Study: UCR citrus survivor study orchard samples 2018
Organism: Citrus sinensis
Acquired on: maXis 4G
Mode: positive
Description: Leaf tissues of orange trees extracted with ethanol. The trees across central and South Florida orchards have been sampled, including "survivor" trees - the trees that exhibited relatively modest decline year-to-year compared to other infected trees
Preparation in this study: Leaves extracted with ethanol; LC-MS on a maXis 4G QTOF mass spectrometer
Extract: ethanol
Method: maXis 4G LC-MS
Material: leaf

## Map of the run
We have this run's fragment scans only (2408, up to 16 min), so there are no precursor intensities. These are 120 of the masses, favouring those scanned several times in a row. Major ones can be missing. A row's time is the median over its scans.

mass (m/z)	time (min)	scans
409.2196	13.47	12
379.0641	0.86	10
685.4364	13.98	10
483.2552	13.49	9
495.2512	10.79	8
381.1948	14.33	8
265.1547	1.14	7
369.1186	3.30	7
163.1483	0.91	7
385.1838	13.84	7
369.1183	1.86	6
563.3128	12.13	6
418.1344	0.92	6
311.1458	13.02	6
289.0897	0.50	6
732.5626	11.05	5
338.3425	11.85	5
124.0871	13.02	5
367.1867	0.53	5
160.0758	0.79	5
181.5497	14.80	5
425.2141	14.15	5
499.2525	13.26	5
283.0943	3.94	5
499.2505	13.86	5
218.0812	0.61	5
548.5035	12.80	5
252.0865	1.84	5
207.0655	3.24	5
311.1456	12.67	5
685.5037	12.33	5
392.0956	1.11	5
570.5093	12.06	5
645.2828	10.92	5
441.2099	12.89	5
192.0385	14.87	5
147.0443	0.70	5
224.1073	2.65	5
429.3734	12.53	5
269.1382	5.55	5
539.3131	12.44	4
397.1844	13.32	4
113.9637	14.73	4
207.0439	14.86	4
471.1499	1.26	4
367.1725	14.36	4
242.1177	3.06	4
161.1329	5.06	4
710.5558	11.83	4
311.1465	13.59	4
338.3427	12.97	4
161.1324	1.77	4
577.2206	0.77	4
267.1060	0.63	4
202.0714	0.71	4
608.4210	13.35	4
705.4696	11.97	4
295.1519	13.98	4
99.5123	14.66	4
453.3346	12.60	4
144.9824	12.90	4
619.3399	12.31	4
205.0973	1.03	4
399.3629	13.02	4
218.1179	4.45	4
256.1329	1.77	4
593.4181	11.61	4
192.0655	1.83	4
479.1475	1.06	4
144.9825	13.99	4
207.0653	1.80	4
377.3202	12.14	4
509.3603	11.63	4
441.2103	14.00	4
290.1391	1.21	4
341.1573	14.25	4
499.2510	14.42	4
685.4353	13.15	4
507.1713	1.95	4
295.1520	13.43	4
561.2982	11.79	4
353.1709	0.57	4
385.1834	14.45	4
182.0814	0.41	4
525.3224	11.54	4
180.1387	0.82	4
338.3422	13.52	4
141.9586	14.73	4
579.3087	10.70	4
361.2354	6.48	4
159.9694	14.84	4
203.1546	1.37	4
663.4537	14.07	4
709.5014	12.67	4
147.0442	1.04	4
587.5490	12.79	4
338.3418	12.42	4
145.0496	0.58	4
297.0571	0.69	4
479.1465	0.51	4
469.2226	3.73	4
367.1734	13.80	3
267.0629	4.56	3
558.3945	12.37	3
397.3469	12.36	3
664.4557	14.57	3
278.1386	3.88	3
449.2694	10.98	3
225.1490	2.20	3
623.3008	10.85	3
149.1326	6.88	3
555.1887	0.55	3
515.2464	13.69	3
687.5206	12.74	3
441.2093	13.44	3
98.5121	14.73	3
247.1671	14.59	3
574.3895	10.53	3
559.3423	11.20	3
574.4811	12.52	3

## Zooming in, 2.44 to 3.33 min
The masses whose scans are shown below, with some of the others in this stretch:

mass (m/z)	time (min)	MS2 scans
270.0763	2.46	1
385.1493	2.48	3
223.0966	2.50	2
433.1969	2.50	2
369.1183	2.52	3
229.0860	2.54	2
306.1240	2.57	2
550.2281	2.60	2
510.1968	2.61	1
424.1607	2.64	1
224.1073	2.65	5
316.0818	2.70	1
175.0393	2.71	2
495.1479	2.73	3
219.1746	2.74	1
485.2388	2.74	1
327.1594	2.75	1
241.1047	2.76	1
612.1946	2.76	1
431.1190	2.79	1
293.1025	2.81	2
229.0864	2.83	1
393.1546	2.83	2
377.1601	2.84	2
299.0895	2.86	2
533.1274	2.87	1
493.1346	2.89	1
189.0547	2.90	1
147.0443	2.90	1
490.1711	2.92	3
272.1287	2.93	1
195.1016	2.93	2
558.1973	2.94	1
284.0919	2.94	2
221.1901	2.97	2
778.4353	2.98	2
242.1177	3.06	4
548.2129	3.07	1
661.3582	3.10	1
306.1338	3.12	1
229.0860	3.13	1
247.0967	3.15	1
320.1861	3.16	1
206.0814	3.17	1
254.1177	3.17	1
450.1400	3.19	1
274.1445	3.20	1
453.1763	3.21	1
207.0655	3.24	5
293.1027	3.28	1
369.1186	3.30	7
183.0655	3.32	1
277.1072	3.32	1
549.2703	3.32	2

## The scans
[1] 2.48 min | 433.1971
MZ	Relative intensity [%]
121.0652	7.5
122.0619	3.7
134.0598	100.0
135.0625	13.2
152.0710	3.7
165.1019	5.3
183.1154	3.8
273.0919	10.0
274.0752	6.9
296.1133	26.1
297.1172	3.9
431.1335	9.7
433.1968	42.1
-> C22H29N2O7+; most likely C22H28N2O7 as [M+H]+. No structure assigned.
Annotated peaks:
m/z 433.1968 precursor
m/z 296.1133 C14H18NO6+ loss of C8H11NO
m/z 273.0919 C19H13O2+
m/z 165.1019 C9H13N2O+
m/z 134.0598 C8H8NO+
m/z 121.0652 C8H9O+
Ranked candidates for C22H28N2O7 [M+H]+:
19% CNc1ccccc1C(=O)OCC1OC(Oc2ccc(CCN)cc2)C(O)C(O)C1O (in silico)
81% other

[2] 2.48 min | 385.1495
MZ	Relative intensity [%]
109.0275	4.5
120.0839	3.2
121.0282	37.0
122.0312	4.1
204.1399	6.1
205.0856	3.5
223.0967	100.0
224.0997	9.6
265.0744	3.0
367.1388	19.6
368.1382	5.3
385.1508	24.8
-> Ion formula C18H25O9+; adduct and structure open.
Annotated peaks:
m/z 385.1508 precursor
m/z 367.1388 C18H23O8+ loss of H2O
m/z 223.0967 C12H15O4+ loss of C6H10O5
m/z 121.0282 C7H5O2+
m/z 109.0275 C6H5O2+

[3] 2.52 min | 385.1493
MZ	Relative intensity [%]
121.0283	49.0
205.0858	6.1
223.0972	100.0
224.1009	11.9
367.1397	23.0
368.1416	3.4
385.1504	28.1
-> Ion formula C18H25O9+; adduct and structure open.
Annotated peaks:
m/z 385.1504 precursor
m/z 367.1397 C18H23O8+ loss of H2O
m/z 223.0972 C12H15O4+ loss of C6H10O5
m/z 205.0858 C12H13O3+ loss of C6H12O6
m/z 121.0283 C7H5O2+

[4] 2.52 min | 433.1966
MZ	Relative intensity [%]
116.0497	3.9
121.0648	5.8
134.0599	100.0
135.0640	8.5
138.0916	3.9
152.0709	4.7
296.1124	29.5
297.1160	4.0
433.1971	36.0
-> C22H29N2O7+; most likely C22H28N2O7 as [M+H]+. No structure assigned.
Annotated peaks:
m/z 433.1971 precursor
m/z 296.1124 C14H18NO6+ loss of C8H11NO
m/z 152.0709 C8H10NO2+
m/z 134.0599 C8H8NO+
m/z 121.0648 C8H9O+
Ranked candidates for C22H28N2O7 [M+H]+:
19% CNc1ccccc1C(=O)OCC1OC(Oc2ccc(CCN)cc2)C(O)C(O)C1O (in silico)
81% other

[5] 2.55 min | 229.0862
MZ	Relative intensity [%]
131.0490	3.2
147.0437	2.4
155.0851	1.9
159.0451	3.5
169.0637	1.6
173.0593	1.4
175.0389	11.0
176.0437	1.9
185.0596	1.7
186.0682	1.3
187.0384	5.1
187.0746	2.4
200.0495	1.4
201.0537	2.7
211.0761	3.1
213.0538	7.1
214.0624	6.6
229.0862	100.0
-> Ion formula C14H13O3+; adduct and structure open.
Annotated peaks:
m/z 229.0862 precursor
m/z 214.0624 C13H10O3+•
m/z 213.0538 C13H9O3+ loss of CH4
m/z 211.0761 C14H11O2+ loss of H2O
m/z 201.0537 C12H9O3+ loss of C2H4
m/z 187.0746 C12H11O2+ loss of C2H2O
m/z 187.0384 C11H7O3+ loss of C3H6
m/z 186.0682 C12H10O2+•
m/z 185.0596 C12H9O2+ loss of C2H4O
m/z 175.0389 C10H7O3+ loss of C4H6
m/z 173.0593 C11H9O2+ loss of C3H4O
m/z 169.0637 C12H9O+ loss of C2H4O2
m/z 155.0851 C12H11+ loss of C2H2O3
m/z 147.0437 C9H7O2+ loss of C5H6O
m/z 131.0490 C9H7O+ loss of C5H6O2

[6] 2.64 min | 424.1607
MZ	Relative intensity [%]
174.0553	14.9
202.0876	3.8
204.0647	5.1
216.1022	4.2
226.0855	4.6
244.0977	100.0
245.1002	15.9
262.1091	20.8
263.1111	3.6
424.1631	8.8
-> C20H26NO9+; most likely C20H25NO9 as [M+H]+. No structure assigned.
Annotated peaks:
m/z 424.1631 precursor
m/z 244.0977 C14H14NO3+ loss of C6H12O6
m/z 226.0855 C14H12NO2+ loss of C6H14O7
m/z 216.1022 C13H14NO2+
m/z 204.0647 C11H10NO3+
m/z 174.0553 C10H8NO2+

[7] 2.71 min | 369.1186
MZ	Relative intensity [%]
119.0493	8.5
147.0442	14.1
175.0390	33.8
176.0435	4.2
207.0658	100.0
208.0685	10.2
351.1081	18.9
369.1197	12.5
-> Ion formula C17H21O9+; adduct and structure open. Likely class: Cinnamic acids and derivatives.
Annotated peaks:
m/z 369.1197 precursor
m/z 351.1081 C17H19O8+ loss of H2O
m/z 207.0658 C11H11O4+ loss of C6H10O5
m/z 175.0390 C10H7O3+ loss of C7H14O6
m/z 147.0442 C9H7O2+
m/z 119.0493 C8H7O+

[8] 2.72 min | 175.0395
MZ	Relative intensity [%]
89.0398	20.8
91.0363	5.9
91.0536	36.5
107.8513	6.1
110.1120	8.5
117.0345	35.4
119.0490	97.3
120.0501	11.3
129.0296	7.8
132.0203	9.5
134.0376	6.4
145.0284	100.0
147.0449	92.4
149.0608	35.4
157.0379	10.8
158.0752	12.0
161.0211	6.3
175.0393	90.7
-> Ion formula C10H7O3+; adduct and structure open. This scan alone may not settle the call.
Annotated peaks:
m/z 175.0393 precursor
m/z 147.0449 C9H7O2+ loss of CO
m/z 145.0284 C9H5O2+ loss of CH2O
m/z 119.0490 C8H7O+ loss of C2O2
m/z 91.0536 C7H7+ loss of C3O3

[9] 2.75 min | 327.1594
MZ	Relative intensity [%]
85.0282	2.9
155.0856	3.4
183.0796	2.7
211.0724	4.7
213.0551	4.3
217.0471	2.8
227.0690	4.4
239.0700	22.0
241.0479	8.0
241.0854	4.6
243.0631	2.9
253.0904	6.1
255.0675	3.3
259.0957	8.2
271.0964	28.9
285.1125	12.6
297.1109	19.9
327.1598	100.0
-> C20H23O4+; most likely C20H22O4 as [M+H]+. No structure assigned.
Annotated peaks:
m/z 327.1598 precursor
m/z 297.1109 C18H17O4+ loss of C2H6
m/z 285.1125 C17H17O4+ loss of C3H6
m/z 271.0964 C16H15O4+ loss of C4H8
m/z 259.0957 C15H15O4+ loss of C5H8
m/z 241.0854 C15H13O3+ loss of C5H10O
m/z 239.0700 C15H11O3+ loss of C5H12O
m/z 213.0551 C13H9O3+ loss of C7H14O
m/z 183.0796 C13H11O+ loss of C7H12O3
m/z 155.0856 C12H11+ loss of C8H12O4
m/z 85.0282 C4H5O2+
Ranked candidates for C20H22O4 [M+H]+:
29% Dentatin, C=CC(C)(C)c1c2c(c(OC)c3ccc(=O)oc13)C=CC(C)(C)O2
17% C=CC(C)(C)c1c(OC)c2c(c3ccc(=O)oc13)OC(C)(C)C=C2
54% other

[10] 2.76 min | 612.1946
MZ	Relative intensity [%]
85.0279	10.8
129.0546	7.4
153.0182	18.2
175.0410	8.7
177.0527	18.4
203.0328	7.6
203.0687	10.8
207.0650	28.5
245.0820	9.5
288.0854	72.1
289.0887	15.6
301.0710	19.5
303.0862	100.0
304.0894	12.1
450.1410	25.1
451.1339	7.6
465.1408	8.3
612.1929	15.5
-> Tentative composition C27H34NO15+.
Annotated peaks:
m/z 612.1929 precursor
m/z 465.1408 C22H25O11+ loss of C5H9NO4
m/z 450.1410 C21H24NO10+ loss of C6H10O5
m/z 303.0862 C16H15O6+
m/z 301.0710 C16H13O6+
m/z 288.0854 C15H14NO5+
m/z 207.0650 C11H11O4+
m/z 203.0328 C11H7O4+
m/z 153.0182 C7H5O4+
m/z 129.0546 C6H9O3+
m/z 85.0279 C4H5O2+

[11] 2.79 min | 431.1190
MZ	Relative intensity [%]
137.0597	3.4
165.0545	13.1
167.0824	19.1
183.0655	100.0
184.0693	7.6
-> C18H23O12+; most likely C18H22O12 as [M+H]+. No structure assigned. Likely class: Organooxygen compounds.
Annotated peaks:
m/z 183.0655 C9H11O4+
m/z 165.0545 C9H9O3+

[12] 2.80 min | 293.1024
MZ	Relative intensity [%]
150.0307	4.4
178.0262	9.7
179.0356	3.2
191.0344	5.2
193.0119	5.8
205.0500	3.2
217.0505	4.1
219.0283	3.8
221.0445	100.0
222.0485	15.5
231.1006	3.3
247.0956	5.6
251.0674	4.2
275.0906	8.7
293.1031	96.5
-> C15H17O6+; most likely C15H16O6 as [M+H]+. No structure assigned. Likely class: Coumarins and derivatives.
Annotated peaks:
m/z 293.1031 precursor
m/z 275.0906 C15H15O5+ loss of H2O
m/z 247.0956 C14H15O4+ loss of CH2O2
m/z 221.0445 C11H9O5+ loss of C4H8O
m/z 191.0344 C10H7O4+ loss of C5H10O2

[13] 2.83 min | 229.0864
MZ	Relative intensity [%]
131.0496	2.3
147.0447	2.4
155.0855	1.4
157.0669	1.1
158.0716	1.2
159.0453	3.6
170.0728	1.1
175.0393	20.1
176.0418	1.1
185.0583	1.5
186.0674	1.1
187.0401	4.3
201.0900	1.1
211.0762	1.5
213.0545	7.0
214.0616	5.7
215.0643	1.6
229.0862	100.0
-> Ion formula C14H13O3+; adduct and structure open.
Annotated peaks:
m/z 229.0862 precursor
m/z 214.0616 C13H10O3+•
m/z 213.0545 C13H9O3+ loss of CH4
m/z 211.0762 C14H11O2+ loss of H2O
m/z 201.0900 C13H13O2+ loss of CO
m/z 175.0393 C10H7O3+ loss of C4H6
m/z 155.0855 C12H11+ loss of C2H2O3
m/z 147.0447 C9H7O2+ loss of C5H6O
m/z 131.0496 C9H7O+ loss of C5H6O2

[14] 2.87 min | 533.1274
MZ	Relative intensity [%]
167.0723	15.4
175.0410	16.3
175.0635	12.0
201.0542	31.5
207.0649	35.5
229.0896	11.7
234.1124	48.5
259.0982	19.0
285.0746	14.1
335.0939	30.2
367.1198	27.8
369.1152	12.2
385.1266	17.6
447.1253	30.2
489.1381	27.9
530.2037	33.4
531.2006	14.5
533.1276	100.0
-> Tentative composition C23H26NaO13+. This scan alone may not settle the call.

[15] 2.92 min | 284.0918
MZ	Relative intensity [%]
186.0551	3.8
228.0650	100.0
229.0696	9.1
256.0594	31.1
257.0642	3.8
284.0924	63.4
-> Ion formula C16H14NO4+; adduct and structure open.
Annotated peaks:
m/z 284.0924 precursor
m/z 256.0594 C14H10NO4+ loss of C2H4
m/z 228.0650 C13H10NO3+ loss of C3H4O

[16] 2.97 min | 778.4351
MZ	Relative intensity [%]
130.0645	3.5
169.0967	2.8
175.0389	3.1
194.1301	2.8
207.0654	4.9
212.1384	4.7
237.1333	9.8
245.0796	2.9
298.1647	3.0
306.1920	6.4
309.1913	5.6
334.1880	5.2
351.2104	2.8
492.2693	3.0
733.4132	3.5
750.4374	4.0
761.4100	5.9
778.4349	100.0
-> Mass differences fit NH3 to 761.4100, CO to 750.4374, CH3NO to 733.4132. By mass alone: 130.0645 C9H8N+. No confident formula. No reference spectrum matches.

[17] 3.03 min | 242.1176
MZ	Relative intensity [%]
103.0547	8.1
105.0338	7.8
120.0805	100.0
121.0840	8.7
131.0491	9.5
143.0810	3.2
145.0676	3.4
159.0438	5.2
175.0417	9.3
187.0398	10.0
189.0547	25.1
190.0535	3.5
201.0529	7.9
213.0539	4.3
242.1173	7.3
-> C15H16NO2+; most likely C15H15NO2 as [M+H]+. No structure assigned.
Annotated peaks:
m/z 242.1173 precursor
m/z 159.0438 C10H7O2+ loss of C5H9N
m/z 131.0491 C9H7O+ loss of C6H9NO
m/z 120.0805 C8H10N+ loss of C7H6O2
m/z 105.0338 C7H5O+ loss of C8H11NO
m/z 103.0547 C8H7+ loss of C7H9NO2

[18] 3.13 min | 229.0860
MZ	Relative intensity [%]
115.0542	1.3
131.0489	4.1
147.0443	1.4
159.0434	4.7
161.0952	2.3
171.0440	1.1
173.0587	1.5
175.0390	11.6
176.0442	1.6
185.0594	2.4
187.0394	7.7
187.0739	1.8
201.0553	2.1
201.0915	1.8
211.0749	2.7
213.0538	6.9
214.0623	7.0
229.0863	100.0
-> Ion formula C14H13O3+; adduct and structure open.
Annotated peaks:
m/z 229.0863 precursor
m/z 214.0623 C13H10O3+•
m/z 213.0538 C13H9O3+ loss of CH4
m/z 211.0749 C14H11O2+ loss of H2O
m/z 201.0915 C13H13O2+ loss of CO
m/z 201.0553 C12H9O3+ loss of C2H4
m/z 187.0394 C11H7O3+ loss of C3H6
m/z 185.0594 C12H9O2+ loss of C2H4O
m/z 175.0390 C10H7O3+ loss of C4H6
m/z 173.0587 C11H9O2+ loss of C3H4O
m/z 171.0440 C11H7O2+ loss of C3H6O
m/z 159.0434 C10H7O2+ loss of C4H6O
m/z 147.0443 C9H7O2+ loss of C5H6O
m/z 131.0489 C9H7O+ loss of C5H6O2
m/z 115.0542 C9H7+ loss of C5H6O3

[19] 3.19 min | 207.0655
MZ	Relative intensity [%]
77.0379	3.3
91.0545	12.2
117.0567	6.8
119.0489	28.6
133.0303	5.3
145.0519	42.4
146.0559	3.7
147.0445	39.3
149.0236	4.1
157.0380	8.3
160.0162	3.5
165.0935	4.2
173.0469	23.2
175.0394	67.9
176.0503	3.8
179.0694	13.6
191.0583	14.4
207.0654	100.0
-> Ion formula C11H11O4+; adduct and structure open.
Annotated peaks:
m/z 207.0654 precursor
m/z 179.0694 C10H11O3+ loss of CO
m/z 175.0394 C10H7O3+ loss of CH4O
m/z 149.0236 C8H5O3+ loss of C3H6O
m/z 147.0445 C9H7O2+ loss of C2H4O2
m/z 119.0489 C8H7O+ loss of C3H4O3
m/z 91.0545 C7H7+ loss of C4H4O4
m/z 77.0379 C6H5+ loss of C5H6O4

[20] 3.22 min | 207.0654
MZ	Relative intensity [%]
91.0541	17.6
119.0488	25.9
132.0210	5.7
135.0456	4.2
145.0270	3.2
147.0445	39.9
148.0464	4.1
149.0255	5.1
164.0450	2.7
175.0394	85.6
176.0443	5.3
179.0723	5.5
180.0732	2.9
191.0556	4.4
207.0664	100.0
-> Ion formula C11H11O4+; adduct and structure open. Likely class: Cinnamic acids and derivatives. Possibly formed in the source.
Annotated peaks:
m/z 207.0664 precursor
m/z 175.0394 C10H7O3+ loss of CH4O
m/z 147.0445 C9H7O2+ loss of C2H4O2
m/z 119.0488 C8H7O+ loss of C3H4O3
m/z 91.0541 C7H7+ loss of C4H4O4

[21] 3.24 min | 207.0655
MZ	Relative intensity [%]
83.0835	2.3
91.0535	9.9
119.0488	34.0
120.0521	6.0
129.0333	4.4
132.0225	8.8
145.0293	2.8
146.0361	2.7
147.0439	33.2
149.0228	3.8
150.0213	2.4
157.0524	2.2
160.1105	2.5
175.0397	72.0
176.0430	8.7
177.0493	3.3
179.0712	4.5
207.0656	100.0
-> Ion formula C11H11O4+; adduct and structure open. Possibly formed in the source.
Annotated peaks:
m/z 207.0656 precursor
m/z 175.0397 C10H7O3+ loss of CH4O
m/z 149.0228 C8H5O3+ loss of C3H6O
m/z 147.0439 C9H7O2+ loss of C2H4O2
m/z 129.0333 C9H5O+ loss of C2H6O3
m/z 119.0488 C8H7O+ loss of C3H4O3
m/z 91.0535 C7H7+ loss of C4H4O4

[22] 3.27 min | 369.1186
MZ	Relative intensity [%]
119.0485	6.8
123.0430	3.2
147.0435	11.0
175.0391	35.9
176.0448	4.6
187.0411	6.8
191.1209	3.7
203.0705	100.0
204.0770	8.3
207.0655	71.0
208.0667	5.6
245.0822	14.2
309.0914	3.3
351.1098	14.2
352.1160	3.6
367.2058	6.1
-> Ion formula C17H21O9+; adduct and structure open.
Annotated peaks:
m/z 207.0655 C11H11O4+ loss of C6H10O5
m/z 203.0705 C12H11O3+ loss of C5H10O6
m/z 175.0391 C10H7O3+ loss of C7H14O6
m/z 147.0435 C9H7O2+
m/z 119.0485 C8H7O+

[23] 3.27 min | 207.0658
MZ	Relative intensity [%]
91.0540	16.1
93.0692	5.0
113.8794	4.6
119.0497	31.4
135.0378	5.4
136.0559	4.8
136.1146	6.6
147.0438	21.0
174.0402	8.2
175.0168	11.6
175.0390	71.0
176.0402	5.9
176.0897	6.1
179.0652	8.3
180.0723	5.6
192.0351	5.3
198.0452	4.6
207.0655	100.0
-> Ion formula C11H11O4+; adduct and structure open. Possibly formed in the source.
Annotated peaks:
m/z 207.0655 precursor
m/z 175.0390 C10H7O3+ loss of CH4O
m/z 147.0438 C9H7O2+ loss of C2H4O2
m/z 119.0497 C8H7O+ loss of C3H4O3
m/z 93.0692 C7H9+ loss of C4H2O4
m/z 91.0540 C7H7+ loss of C4H4O4

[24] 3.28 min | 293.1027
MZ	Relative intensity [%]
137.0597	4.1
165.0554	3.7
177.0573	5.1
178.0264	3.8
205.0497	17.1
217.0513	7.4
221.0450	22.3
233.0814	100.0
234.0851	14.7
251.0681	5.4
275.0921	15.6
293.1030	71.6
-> C15H17O6+; most likely C15H16O6 as [M+H]+. No structure assigned.
Annotated peaks:
m/z 293.1030 precursor
m/z 275.0921 C15H15O5+ loss of H2O
m/z 233.0814 C13H13O4+ loss of C2H4O2
m/z 221.0450 C11H9O5+ loss of C4H8O
m/z 205.0497 C11H9O4+ loss of C4H8O2
m/z 137.0597 C8H9O2+ loss of C7H8O4
Ranked candidates for C15H16O6 [M+H]+:
32% Grandmarin, COc1cc2c(c3oc(=O)ccc13)C(O)C(O)C(C)(C)O2
68% other

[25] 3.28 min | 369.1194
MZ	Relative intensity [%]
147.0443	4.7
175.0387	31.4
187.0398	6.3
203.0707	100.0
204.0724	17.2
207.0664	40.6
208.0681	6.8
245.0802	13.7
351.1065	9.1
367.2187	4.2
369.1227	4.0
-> Ion formula C17H21O9+; adduct and structure open.
Annotated peaks:
m/z 351.1065 C17H19O8+ loss of H2O
m/z 245.0802 C14H13O4+ loss of C3H8O5
m/z 203.0707 C12H11O3+ loss of C5H10O6
m/z 187.0398 C11H7O3+ loss of C6H14O6
m/z 175.0387 C10H7O3+ loss of C7H14O6
m/z 147.0443 C9H7O2+

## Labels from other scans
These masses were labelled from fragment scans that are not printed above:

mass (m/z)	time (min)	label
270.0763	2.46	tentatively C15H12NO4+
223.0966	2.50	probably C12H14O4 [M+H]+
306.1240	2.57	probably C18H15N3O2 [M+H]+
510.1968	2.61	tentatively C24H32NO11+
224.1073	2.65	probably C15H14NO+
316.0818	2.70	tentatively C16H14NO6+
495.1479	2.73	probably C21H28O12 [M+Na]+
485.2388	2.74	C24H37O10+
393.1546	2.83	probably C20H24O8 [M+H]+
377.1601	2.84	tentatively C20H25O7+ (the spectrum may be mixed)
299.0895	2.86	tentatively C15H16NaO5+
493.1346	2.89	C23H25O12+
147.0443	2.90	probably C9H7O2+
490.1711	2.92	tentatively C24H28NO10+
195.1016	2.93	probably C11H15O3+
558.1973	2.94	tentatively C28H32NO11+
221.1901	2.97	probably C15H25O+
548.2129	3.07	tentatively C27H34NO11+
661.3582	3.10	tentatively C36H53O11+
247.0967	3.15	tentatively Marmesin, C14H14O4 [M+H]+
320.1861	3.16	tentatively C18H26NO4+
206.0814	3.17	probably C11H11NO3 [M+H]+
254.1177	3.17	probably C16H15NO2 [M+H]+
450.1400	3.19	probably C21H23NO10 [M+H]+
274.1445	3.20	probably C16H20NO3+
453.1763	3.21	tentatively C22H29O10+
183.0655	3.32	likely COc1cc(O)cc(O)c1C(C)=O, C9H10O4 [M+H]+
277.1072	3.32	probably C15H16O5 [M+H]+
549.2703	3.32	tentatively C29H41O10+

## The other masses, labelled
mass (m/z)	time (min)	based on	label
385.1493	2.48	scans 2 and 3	C18H25O9+
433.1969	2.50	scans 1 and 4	probably C22H28N2O7 [M+H]+
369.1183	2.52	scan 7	C17H21O9+
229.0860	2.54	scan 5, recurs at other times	C14H13O3+ (perhaps background, or a peak's tail)
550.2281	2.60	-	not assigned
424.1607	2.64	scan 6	probably C20H25NO9 [M+H]+
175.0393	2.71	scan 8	probably C10H7O3+
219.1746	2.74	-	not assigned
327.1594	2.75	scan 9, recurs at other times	probably C20H22O4 [M+H]+ (perhaps background, or a peak's tail)
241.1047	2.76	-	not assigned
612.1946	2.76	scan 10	tentatively C27H34NO15+
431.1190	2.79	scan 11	probably C18H22O12 [M+H]+
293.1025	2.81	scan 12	probably C15H16O6 [M+H]+
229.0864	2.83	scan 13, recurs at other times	C14H13O3+ (perhaps background, or a peak's tail)
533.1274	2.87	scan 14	tentatively C23H26NaO13+
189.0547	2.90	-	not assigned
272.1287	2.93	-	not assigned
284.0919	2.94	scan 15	C16H14NO4+
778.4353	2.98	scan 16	not assigned
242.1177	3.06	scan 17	probably C15H15NO2 [M+H]+
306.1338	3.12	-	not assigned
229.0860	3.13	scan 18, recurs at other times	C14H13O3+ (perhaps background, or a peak's tail)
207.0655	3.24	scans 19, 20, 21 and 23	C11H11O4+
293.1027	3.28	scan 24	probably C15H16O6 [M+H]+
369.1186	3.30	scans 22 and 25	C17H21O9+